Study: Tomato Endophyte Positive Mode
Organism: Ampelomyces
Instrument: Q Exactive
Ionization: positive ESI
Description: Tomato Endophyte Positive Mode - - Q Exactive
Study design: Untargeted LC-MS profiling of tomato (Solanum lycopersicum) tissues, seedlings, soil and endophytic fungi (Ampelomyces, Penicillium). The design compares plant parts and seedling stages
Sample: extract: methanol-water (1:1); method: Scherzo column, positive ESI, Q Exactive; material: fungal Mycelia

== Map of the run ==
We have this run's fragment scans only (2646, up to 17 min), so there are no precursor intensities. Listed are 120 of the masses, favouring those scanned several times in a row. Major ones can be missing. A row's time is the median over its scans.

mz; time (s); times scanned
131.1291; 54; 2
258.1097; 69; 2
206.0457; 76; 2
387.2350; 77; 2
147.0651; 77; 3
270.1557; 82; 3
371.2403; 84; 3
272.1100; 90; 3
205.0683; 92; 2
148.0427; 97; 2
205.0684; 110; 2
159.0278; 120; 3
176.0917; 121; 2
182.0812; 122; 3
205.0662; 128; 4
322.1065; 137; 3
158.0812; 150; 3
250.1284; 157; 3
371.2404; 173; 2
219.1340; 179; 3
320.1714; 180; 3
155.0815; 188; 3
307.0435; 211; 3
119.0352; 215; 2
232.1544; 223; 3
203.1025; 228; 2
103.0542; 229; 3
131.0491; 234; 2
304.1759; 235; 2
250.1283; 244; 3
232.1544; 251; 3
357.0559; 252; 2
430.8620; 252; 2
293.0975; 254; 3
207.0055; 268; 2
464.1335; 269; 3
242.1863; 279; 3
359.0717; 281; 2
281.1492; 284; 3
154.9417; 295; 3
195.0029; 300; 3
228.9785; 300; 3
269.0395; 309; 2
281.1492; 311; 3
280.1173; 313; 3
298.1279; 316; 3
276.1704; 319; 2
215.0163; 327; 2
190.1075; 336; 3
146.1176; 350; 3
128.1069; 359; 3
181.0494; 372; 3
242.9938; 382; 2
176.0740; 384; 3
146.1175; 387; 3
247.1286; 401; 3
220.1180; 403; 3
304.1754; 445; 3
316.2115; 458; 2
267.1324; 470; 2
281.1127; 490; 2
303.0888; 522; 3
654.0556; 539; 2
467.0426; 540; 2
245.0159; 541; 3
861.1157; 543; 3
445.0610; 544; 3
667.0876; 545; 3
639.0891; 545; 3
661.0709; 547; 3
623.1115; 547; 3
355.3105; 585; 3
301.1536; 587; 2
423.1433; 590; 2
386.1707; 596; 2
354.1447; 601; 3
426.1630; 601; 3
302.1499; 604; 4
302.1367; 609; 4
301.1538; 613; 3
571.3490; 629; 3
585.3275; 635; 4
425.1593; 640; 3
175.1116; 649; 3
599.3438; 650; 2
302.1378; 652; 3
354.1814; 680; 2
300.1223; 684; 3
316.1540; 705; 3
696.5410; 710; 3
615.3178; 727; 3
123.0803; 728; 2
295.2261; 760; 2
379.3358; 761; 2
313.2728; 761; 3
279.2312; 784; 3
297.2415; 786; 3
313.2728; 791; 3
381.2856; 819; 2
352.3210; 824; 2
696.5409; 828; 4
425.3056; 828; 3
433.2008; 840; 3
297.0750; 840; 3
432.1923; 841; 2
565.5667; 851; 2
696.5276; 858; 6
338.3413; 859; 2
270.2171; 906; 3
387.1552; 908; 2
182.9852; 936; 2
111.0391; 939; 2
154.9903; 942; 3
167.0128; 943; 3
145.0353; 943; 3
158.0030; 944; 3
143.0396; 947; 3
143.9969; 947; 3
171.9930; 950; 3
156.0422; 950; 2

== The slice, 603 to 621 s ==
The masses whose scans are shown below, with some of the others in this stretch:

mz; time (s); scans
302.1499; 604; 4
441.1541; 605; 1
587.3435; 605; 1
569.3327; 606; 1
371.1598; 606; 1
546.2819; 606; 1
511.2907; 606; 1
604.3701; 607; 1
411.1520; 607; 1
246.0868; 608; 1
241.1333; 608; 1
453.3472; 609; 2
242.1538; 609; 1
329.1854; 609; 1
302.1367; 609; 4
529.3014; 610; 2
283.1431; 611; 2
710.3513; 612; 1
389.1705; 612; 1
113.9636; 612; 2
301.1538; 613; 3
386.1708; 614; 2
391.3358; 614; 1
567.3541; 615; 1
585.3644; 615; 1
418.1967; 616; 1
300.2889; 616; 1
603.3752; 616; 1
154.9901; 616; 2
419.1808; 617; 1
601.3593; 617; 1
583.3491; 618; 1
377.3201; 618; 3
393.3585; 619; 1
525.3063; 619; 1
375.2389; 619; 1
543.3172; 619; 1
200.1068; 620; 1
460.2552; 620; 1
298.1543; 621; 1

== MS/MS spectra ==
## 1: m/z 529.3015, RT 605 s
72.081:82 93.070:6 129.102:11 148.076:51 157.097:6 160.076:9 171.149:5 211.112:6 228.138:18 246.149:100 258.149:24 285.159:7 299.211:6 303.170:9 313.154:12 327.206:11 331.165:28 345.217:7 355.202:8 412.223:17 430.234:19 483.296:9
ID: Ion C28H41N4O6+, likely [M+H]+ of C28H40N4O6; structure open. Estimated probability 0.89. Class: Carboxylic acids and derivatives.
Peak assignments: 72.081: C4H10N+ | 93.070: C7H9+ | 129.102: C6H13N2O+ | 148.076: C9H10NO+ | 157.097: C7H13N2O2+ | 160.076: C10H10NO+ | 171.149: C9H19N2O+ | 211.112: C15H15O+ | 228.138: C15H18NO+ | 246.149: C15H20NO2+ | 258.149: C16H20NO2+ | 285.159: C17H21N2O2+ | 299.211: C19H27N2O+ | 303.170: C17H23N2O3+ | 313.154: C18H21N2O3+ | 327.206: C20H27N2O2+ | 331.165: C18H23N2O4+ | 345.217: C20H29N2O3+ | 355.202: C21H27N2O3+ | 412.223: C23H30N3O4+ | 430.234: C23H32N3O5+ | 483.296: C27H39N4O4+

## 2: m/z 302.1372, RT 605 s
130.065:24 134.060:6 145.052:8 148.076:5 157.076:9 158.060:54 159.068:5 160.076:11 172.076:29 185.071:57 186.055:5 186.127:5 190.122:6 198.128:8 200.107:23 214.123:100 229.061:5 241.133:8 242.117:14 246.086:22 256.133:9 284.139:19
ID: Ion C17H20NO4+, likely [M+H]+ of C17H19NO4; structure open. Estimated probability 0.78.
Peak assignments: 130.065: C9H8N+ | 134.060: C8H8NO+ | 148.076: C9H10NO+ | 158.060: C10H8NO+ | 160.076: C10H10NO+ | 172.076: C11H10NO+ | 186.055: C11H8NO2+ | 186.127: C13H16N+ | 190.122: C12H16NO+ | 198.128: C14H16N+ | 200.107: C13H14NO+ | 214.123: C14H16NO+ | 242.117: C15H16NO2+ | 256.133: C16H18NO2+

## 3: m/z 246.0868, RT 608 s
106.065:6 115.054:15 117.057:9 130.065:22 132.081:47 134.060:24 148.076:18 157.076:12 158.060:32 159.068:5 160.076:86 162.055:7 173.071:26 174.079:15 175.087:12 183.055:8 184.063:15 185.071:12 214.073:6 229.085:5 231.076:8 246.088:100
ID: The ion is C12H12N3O3+. Estimated probability 0.98.
Peak assignments: 106.065: C7H8N+ | 115.054: C9H7+ | 117.057: C8H7N+• | 130.065: C9H8N+ | 132.081: C9H10N+ | 134.060: C8H8NO+ | 148.076: C9H10NO+ | 157.076: C10H9N2+ | 158.060: C10H8NO+ | 160.076: C10H10NO+ | 162.055: C9H8NO2+ | 173.071: C10H9N2O+ | 174.079: C10H10N2O+• | 175.087: C10H11N2O+ | 183.055: C11H7N2O+ | 184.063: C11H8N2O+• | 185.071: C11H9N2O+ | 246.088: precursor

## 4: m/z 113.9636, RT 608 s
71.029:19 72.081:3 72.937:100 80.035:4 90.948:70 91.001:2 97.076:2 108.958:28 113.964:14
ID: Likely iron adduct ion: FeC2H4NO+. Estimated probability 0.97.

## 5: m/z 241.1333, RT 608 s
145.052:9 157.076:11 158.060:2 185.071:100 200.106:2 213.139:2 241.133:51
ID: The ion is C15H17N2O+. Estimated probability 0.99. Class: Indoles and derivatives.
Peak assignments: 157.076: C10H9N2+ | 185.071: C11H9N2O+ | 241.133: precursor

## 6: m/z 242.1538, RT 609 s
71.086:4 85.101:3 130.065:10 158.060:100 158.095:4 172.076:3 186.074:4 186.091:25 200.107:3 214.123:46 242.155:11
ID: The ion is C16H20NO+. Estimated probability 0.99.
Peak assignments: 130.065: C9H8N+ | 158.060: C10H8NO+ | 186.091: C12H12NO+ | 214.123: C14H16NO+ | 242.155: precursor

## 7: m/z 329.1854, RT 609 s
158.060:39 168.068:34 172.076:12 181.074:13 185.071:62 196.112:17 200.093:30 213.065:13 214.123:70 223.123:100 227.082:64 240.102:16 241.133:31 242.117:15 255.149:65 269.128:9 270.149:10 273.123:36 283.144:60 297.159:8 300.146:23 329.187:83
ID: Ion C19H25N2O3+, likely [M+H]+ of C19H24N2O3; structure open. Estimated probability 0.80.
Peak assignments: 158.060: C10H8NO+ | 168.068: C11H8N2+• | 172.076: C11H10NO+ | 185.071: C11H9N2O+ | 196.112: C14H14N+ | 213.065: C12H9N2O2+ | 214.123: C14H16NO+ | 223.123: C15H15N2+ | 227.082: C13H11N2O2+ | 240.102: C15H14NO2+ | 241.133: C15H17N2O+ | 242.117: C15H16NO2+ | 255.149: C16H19N2O+ | 269.128: C16H17N2O2+ | 270.149: C17H20NO2+ | 273.123: C15H17N2O3+ | 283.144: C17H19N2O2+ | 297.159: C18H21N2O2+ | 300.146: C17H20N2O3+• | 329.187: precursor

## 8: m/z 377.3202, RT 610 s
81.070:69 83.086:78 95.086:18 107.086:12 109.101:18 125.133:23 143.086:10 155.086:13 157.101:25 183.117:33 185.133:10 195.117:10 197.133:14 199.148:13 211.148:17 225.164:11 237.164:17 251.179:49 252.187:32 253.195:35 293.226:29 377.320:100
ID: The ion is C28H41+. Estimated probability 0.94. Class: Steroids and steroid derivatives.
Peak assignments: 81.070: C6H9+ | 83.086: C6H11+ | 95.086: C7H11+ | 107.086: C8H11+ | 109.101: C8H13+ | 125.133: C9H17+ | 143.086: C11H11+ | 155.086: C12H11+ | 157.101: C12H13+ | 183.117: C14H15+ | 185.133: C14H17+ | 195.117: C15H15+ | 197.133: C15H17+ | 199.148: C15H19+ | 211.148: C16H19+ | 225.164: C17H21+ | 237.164: C18H21+ | 251.179: C19H23+ | 252.187: C19H24+• | 253.195: C19H25+ | 293.226: C22H29+ | 377.320: precursor
Structure candidates, most likely first: CC(C)C(C)C=CC(C)C1CCC2C3=CC=C4C=CCCC4(C)C3=CCC21C as [M+H]+ (10%) | 1alpha-hydroxyvitamin D2, C=C1C(=CC=C2CCCC3(C)C2CCC3C(C)C=CC(C)C(C)C)CC(O)CC1O as [M+H-2H2O]+ (3%) | other (87%)

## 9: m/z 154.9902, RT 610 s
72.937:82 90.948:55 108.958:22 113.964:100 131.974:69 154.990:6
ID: Reads as inorganic or metal-containing ion. Estimated probability 0.80.

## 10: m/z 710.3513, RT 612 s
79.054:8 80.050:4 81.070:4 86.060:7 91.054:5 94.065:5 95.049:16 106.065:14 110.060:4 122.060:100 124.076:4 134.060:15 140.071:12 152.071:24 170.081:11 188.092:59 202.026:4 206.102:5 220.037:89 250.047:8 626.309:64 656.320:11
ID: Mass differences fit 3 H2O to 656.320. Formula candidates: C32H57NO14P+ 0.69; C39H52NO11+ 0.22. Assuming C32H57NO14P+: peaks explained: 656.320 C32H51NO11P+, 626.309 C31H49NO10P+, 250.047 C8H13NO6P+, 220.037 C7H11NO5P+, 206.102 C8H16NO5+, 188.092 C8H14NO4+, 170.081 C8H12NO3+, 152.071 C8H10NO2+, 140.071 C7H10NO2+, 134.060 C8H8NO+, 124.076 C7H10NO+, 122.060 C7H8NO+, 110.060 C6H8NO+, 106.065 C7H8N+, 95.049 C6H7O+, 94.065 C6H8N+, 91.054 C7H7+, 86.060 C4H8NO+, 81.070 C6H9+, 80.050 C5H6N+, 79.054 C6H7+.

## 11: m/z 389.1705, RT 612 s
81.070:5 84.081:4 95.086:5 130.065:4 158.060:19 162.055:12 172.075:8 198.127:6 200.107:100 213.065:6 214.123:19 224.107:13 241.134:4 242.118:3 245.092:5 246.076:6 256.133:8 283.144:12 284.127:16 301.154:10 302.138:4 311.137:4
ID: Best ion formula, uncertain: C20H25N2O6+. Estimated probability 0.56.
Peak assignments: 81.070: C6H9+ | 95.086: C7H11+ | 158.060: C10H8NO+ | 162.055: C9H8NO2+ | 172.075: C11H10NO+ | 198.127: C14H16N+ | 200.107: C13H14NO+ | 213.065: C12H9N2O2+ | 214.123: C14H16NO+ | 224.107: C15H14NO+ | 241.134: C15H17N2O+ | 245.092: C13H13N2O3+ | 246.076: C13H12NO4+ | 256.133: C16H18NO2+ | 283.144: C17H19N2O2+ | 284.127: C17H18NO3+ | 301.154: C17H21N2O3+ | 302.138: C17H20NO4+

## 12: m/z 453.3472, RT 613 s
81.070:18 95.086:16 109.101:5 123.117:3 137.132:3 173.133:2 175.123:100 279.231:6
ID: Best ion formula, uncertain: C29H45N2O2+. Estimated probability 0.82.
Peak assignments: 81.070: C6H9+ | 95.086: C7H11+ | 109.101: C8H13+ | 175.123: C11H15N2+ | 279.231: C18H31O2+

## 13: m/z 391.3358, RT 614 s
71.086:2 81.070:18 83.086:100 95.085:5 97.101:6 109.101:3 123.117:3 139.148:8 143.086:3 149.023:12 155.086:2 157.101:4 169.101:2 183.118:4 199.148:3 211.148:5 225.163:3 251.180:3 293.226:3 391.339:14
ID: Best ion formula, uncertain: C29H43+. Estimated probability 0.78.
Peak assignments: 81.070: C6H9+ | 83.086: C6H11+ | 95.085: C7H11+ | 97.101: C7H13+ | 139.148: C10H19+ | 211.148: C16H19+ | 391.339: precursor

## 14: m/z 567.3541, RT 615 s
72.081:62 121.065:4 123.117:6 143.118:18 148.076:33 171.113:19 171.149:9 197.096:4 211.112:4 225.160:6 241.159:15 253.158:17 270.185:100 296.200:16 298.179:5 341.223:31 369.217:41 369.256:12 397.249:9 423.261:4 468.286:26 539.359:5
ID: Fragments with one fitting formula: 171.149 C9H19N2O+, 171.113 C8H15N2O2+, 143.118 C7H15N2O+, 123.117 C9H15+, 72.081 C4H10N+. Formula candidates: C32H47N4O5+ 0.08.

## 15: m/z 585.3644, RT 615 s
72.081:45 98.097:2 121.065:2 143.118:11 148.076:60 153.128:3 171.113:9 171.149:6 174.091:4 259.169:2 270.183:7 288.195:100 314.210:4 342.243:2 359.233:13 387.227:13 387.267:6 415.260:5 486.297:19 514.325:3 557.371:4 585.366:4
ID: Best ion formula, uncertain: C32H49N4O6+. Estimated probability 0.50.
Peak assignments: 72.081: C4H10N+ | 143.118: C7H15N2O+ | 148.076: C9H10NO+ | 171.113: C8H15N2O2+ | 171.149: C9H19N2O+ | 174.091: C11H12NO+ | 288.195: C18H26NO2+ | 359.233: C21H31N2O3+ | 387.227: C22H31N2O4+ | 415.260: C24H35N2O4+ | 486.297: C27H40N3O5+ | 585.366: precursor

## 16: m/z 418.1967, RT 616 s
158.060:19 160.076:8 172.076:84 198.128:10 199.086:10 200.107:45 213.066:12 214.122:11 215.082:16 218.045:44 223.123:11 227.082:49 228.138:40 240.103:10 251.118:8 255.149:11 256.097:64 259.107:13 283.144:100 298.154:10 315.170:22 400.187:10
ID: Ion C21H28N3O6+, likely [M+H]+ of C21H27N3O6; structure open. Estimated probability 0.74.
Peak assignments: 158.060: C10H8NO+ | 160.076: C10H10NO+ | 172.076: C11H10NO+ | 198.128: C14H16N+ | 199.086: C12H11N2O+ | 200.107: C13H14NO+ | 213.066: C12H9N2O2+ | 214.122: C14H16NO+ | 215.082: C12H11N2O2+ | 218.045: C11H8NO4+ | 223.123: C15H15N2+ | 227.082: C13H11N2O2+ | 228.138: C15H18NO+ | 240.103: C15H14NO2+ | 251.118: C16H15N2O+ | 255.149: C16H19N2O+ | 256.097: C15H14NO3+ | 259.107: C14H15N2O3+ | 283.144: C17H19N2O2+ | 298.154: C17H20N3O2+ | 315.170: C18H23N2O3+ | 400.187: C21H26N3O5+

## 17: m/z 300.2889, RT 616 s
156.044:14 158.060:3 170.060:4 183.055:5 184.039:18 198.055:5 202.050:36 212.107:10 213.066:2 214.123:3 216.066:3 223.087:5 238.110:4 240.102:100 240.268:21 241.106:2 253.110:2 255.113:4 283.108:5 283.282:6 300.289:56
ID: Best ion formula, uncertain: C18H38NO2+. Some main peaks are unassigned, so the spectrum may be mixed.

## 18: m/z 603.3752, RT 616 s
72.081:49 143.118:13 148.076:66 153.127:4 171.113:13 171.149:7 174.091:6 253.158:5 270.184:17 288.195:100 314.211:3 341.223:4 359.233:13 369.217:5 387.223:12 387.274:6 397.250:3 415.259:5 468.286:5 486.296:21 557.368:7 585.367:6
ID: Formula candidates: C32H51N4O7+ 0.67. The first would be C32H50N4O7 as [M+H]+. Assuming C32H51N4O7+: assigned ions: 585.367 C32H49N4O6+, 557.368 C31H49N4O5+, 486.296 C27H40N3O5+, 468.286 C27H38N3O4+, 415.259 C24H35N2O4+, 387.223 C17H31N4O6+, 369.217 C22H29N2O3+, 359.233 C21H31N2O3+, 341.223 C21H29N2O2+, 288.195 C18H26NO2+, 253.158 C18H21O+, 174.091 C11H12NO+, 171.149 C9H19N2O+, 171.113 C8H15N2O2+, 153.127 C10H17O+, 148.076 C9H10NO+, 143.118 C7H15N2O+, 72.081 C4H10N+.

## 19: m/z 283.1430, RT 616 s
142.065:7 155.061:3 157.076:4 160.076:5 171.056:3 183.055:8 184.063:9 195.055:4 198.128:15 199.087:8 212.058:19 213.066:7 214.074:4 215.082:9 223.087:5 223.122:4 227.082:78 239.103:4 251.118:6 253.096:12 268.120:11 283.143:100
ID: Best ion formula, uncertain: C17H19N2O2+. Estimated probability 0.69.
Peak assignments: 142.065: C10H8N+ | 155.061: C10H7N2+ | 157.076: C10H9N2+ | 160.076: C10H10NO+ | 171.056: C10H7N2O+ | 183.055: C11H7N2O+ | 184.063: C11H8N2O+• | 195.055: C12H7N2O+ | 198.128: C14H16N+ | 199.087: C12H11N2O+ | 212.058: C12H8N2O2+• | 213.066: C12H9N2O2+ | 215.082: C12H11N2O2+ | 223.087: C14H11N2O+ | 223.122: C15H15N2+ | 227.082: C13H11N2O2+ | 251.118: C16H15N2O+ | 268.120: C16H16N2O2+• | 283.143: precursor

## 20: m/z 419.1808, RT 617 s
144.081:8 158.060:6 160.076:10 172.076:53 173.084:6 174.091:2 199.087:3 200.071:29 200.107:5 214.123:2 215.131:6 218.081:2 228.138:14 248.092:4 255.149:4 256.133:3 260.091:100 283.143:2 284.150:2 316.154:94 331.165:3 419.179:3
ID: Ion C21H27N2O7+, likely [M+H]+ of C21H26N2O7; structure open. Estimated probability 0.78.
Peak assignments: 144.081: C10H10N+ | 158.060: C10H8NO+ | 160.076: C10H10NO+ | 172.076: C11H10NO+ | 200.071: C12H10NO2+ | 200.107: C13H14NO+ | 228.138: C15H18NO+ | 248.092: C13H14NO4+ | 260.091: C14H14NO4+ | 316.154: C18H22NO4+ | 419.179: precursor

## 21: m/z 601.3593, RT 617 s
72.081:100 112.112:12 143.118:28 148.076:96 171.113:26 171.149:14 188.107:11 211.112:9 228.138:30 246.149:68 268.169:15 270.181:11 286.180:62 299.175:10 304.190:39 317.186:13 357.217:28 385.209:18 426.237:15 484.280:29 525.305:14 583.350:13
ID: Mass differences fit H2O to 583.350. Fragments with one fitting formula: 171.113 C8H15N2O2+, 143.118 C7H15N2O+, 112.112 C7H14N+, 72.081 C4H10N+. Formula candidates: C32H49N4O7+ 0.38.

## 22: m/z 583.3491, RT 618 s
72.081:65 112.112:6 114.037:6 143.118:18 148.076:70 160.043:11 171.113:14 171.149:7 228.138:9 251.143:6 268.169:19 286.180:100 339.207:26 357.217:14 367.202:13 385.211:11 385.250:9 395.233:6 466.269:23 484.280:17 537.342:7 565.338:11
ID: Mass differences fit H2O to 565.338. Fragments with one fitting formula: 171.149 C9H19N2O+, 171.113 C8H15N2O2+, 143.118 C7H15N2O+, 112.112 C7H14N+, 72.081 C4H10N+. Formula candidates: C32H47N4O6+ 0.49.

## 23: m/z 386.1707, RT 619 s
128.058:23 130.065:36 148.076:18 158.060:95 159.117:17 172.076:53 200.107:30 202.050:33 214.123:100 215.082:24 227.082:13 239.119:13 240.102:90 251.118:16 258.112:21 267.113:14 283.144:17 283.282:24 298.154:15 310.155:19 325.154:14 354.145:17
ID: Ion C20H24N3O5+, likely [M+H]+ of C20H23N3O5; structure open. Estimated probability 0.84.
Peak assignments: 130.065: C9H8N+ | 148.076: C9H10NO+ | 158.060: C10H8NO+ | 159.117: C12H15+ | 172.076: C11H10NO+ | 200.107: C13H14NO+ | 202.050: C11H8NO3+ | 214.123: C14H16NO+ | 215.082: C12H11N2O2+ | 227.082: C13H11N2O2+ | 239.119: C15H15N2O+ | 240.102: C15H14NO2+ | 251.118: C16H15N2O+ | 258.112: C15H16NO3+ | 267.113: C16H15N2O2+ | 283.144: C17H19N2O2+ | 298.154: C17H20N3O2+ | 310.155: C18H20N3O2+ | 325.154: C19H21N2O3+ | 354.145: C19H20N3O4+

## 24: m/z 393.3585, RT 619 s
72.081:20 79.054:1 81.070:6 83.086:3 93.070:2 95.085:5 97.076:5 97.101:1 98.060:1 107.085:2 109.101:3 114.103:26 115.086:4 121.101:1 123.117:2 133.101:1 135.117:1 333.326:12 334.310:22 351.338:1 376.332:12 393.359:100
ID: Ion C23H45N4O+, likely [M+H]+ of C23H44N4O; structure open. Estimated probability 0.89.
Peak assignments: 72.081: C4H10N+ | 79.054: C6H7+ | 81.070: C6H9+ | 83.086: C6H11+ | 93.070: C7H9+ | 95.085: C7H11+ | 97.076: C5H9N2+ | 97.101: C7H13+ | 98.060: C5H8NO+ | 107.085: C8H11+ | 109.101: C8H13+ | 114.103: C5H12N3+ | 115.086: C5H11N2O+ | 121.101: C9H13+ | 123.117: C9H15+ | 133.101: C10H13+ | 135.117: C10H15+ | 333.326: C22H41N2+ | 334.310: C22H40NO+ | 351.338: C22H43N2O+ | 376.332: C23H42N3O+ | 393.359: precursor

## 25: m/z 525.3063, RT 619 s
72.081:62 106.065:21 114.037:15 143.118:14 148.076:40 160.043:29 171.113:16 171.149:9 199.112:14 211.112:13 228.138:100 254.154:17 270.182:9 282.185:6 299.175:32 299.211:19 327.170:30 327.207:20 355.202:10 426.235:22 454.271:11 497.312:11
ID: The ion is C29H41N4O5+. This ion alone may not settle the call. Estimated probability 0.91.
Peak assignments: 72.081: C4H10N+ | 106.065: C7H8N+ | 143.118: C7H15N2O+ | 148.076: C9H10NO+ | 171.113: C8H15N2O2+ | 171.149: C9H19N2O+ | 199.112: C14H15O+ | 211.112: C15H15O+ | 228.138: C15H18NO+ | 254.154: C17H20NO+ | 270.182: C13H24N3O3+ | 282.185: C19H24NO+ | 299.175: C18H23N2O2+ | 299.211: C19H27N2O+ | 327.170: C19H23N2O3+ | 327.207: C20H27N2O2+ | 355.202: C21H27N2O3+ | 454.271: C26H36N3O4+ | 497.312: C28H41N4O4+

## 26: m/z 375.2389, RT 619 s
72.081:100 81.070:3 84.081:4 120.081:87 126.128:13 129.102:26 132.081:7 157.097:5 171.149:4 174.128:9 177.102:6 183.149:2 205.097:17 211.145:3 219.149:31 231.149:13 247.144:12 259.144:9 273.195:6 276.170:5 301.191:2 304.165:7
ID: Ion C20H31N4O3+, likely [M+H]+ of C20H30N4O3; structure open. Estimated probability 0.71.
Peak assignments: 72.081: C4H10N+ | 84.081: C5H10N+ | 120.081: C8H10N+ | 126.128: C8H16N+ | 129.102: C6H13N2O+ | 132.081: C9H10N+ | 157.097: C7H13N2O2+ | 174.128: C12H16N+ | 177.102: C10H13N2O+ | 205.097: C11H13N2O2+ | 219.149: C13H19N2O+ | 231.149: C14H19N2O+ | 247.144: C14H19N2O2+ | 259.144: C15H19N2O2+ | 273.195: C17H25N2O+ | 276.170: C15H22N3O2+ | 304.165: C16H22N3O3+

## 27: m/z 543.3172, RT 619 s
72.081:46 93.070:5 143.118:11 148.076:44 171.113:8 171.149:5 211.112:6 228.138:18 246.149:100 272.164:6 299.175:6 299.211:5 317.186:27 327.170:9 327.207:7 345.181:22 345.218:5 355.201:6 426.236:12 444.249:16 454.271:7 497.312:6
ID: Ion C29H43N4O6+, likely [M+H]+ of C29H42N4O6; structure open. Estimated probability 0.95. Class: Carboxylic acids and derivatives.
Peak assignments: 72.081: C4H10N+ | 93.070: C7H9+ | 143.118: C7H15N2O+ | 148.076: C9H10NO+ | 171.113: C8H15N2O2+ | 171.149: C9H19N2O+ | 211.112: C15H15O+ | 228.138: C15H18NO+ | 246.149: C15H20NO2+ | 272.164: C17H22NO2+ | 299.175: C18H23N2O2+ | 299.211: C19H27N2O+ | 317.186: C18H25N2O3+ | 327.170: C19H23N2O3+ | 327.207: C20H27N2O2+ | 345.181: C19H25N2O4+ | 345.218: C20H29N2O3+ | 355.201: C21H27N2O3+ | 444.249: C24H34N3O5+ | 454.271: C26H36N3O4+ | 497.312: C28H41N4O4+

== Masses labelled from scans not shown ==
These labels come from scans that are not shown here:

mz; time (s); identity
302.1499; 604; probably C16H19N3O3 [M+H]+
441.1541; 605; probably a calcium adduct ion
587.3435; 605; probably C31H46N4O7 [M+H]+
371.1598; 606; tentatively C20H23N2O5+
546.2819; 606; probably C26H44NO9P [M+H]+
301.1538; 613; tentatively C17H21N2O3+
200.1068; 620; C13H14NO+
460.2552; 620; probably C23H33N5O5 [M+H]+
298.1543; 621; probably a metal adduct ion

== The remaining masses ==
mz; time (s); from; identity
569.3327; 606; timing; probably [M+H-H2O]+ of the molecule that gives 587.3435 (C31H46N4O7)
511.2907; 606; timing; probably [M+H-H2O]+ of the molecule that gives 529.3014 (C28H40N4O6)
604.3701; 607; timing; probably [M+NH4]+ of the molecule that gives 587.3435 (C31H46N4O7)
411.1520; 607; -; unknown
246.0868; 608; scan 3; C12H12N3O3+
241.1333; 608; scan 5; C15H17N2O+
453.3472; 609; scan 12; tentatively C29H45N2O2+
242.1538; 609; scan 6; C16H20NO+
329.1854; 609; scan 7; probably C19H24N2O3 [M+H]+
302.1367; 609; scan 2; probably C17H19NO4 [M+H]+
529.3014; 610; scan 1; probably C28H40N4O6 [M+H]+
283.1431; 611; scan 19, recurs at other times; tentatively C17H19N2O2+ (perhaps background, or a peak's tail)
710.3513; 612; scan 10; unknown
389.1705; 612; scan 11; tentatively C20H25N2O6+
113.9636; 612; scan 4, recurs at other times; probably an iron adduct ion (perhaps background, or a peak's tail)
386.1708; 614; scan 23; probably C20H23N3O5 [M+H]+
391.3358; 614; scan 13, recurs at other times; tentatively C29H43+ (perhaps background, or a peak's tail)
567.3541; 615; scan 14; unknown
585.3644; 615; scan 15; tentatively C32H49N4O6+
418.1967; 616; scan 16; probably C21H27N3O6 [M+H]+
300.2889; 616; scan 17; tentatively C18H38NO2+ (the spectrum may be mixed)
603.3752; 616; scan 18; unknown
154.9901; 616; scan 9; probably an inorganic or metal-containing ion
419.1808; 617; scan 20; probably C21H26N2O7 [M+H]+
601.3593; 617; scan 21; unknown
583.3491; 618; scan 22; unknown
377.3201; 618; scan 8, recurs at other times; C28H41+ (perhaps background, or a peak's tail)
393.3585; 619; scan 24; probably C23H44N4O [M+H]+
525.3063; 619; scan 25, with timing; probably [M+H-H2O]+ of the molecule that gives 543.3172 (C29H42N4O6)
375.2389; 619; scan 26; probably C20H30N4O3 [M+H]+
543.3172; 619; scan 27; probably C29H42N4O6 [M+H]+

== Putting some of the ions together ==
- At 605 s, 3 masses probably come from one molecule, C31H46N4O7: 587.3435 [M+H]+, 604.3701 [M+NH4]+ and 569.3327 [M+H-H2O]+.
- At 610 s, 2 masses probably come from one molecule, C28H40N4O6: 529.3014 [M+H]+ and 511.2907 [M+H-H2O]+.
- At 619 s, 2 masses probably come from one molecule, C29H42N4O6: 543.3172 [M+H]+ and 525.3063 [M+H-H2O]+.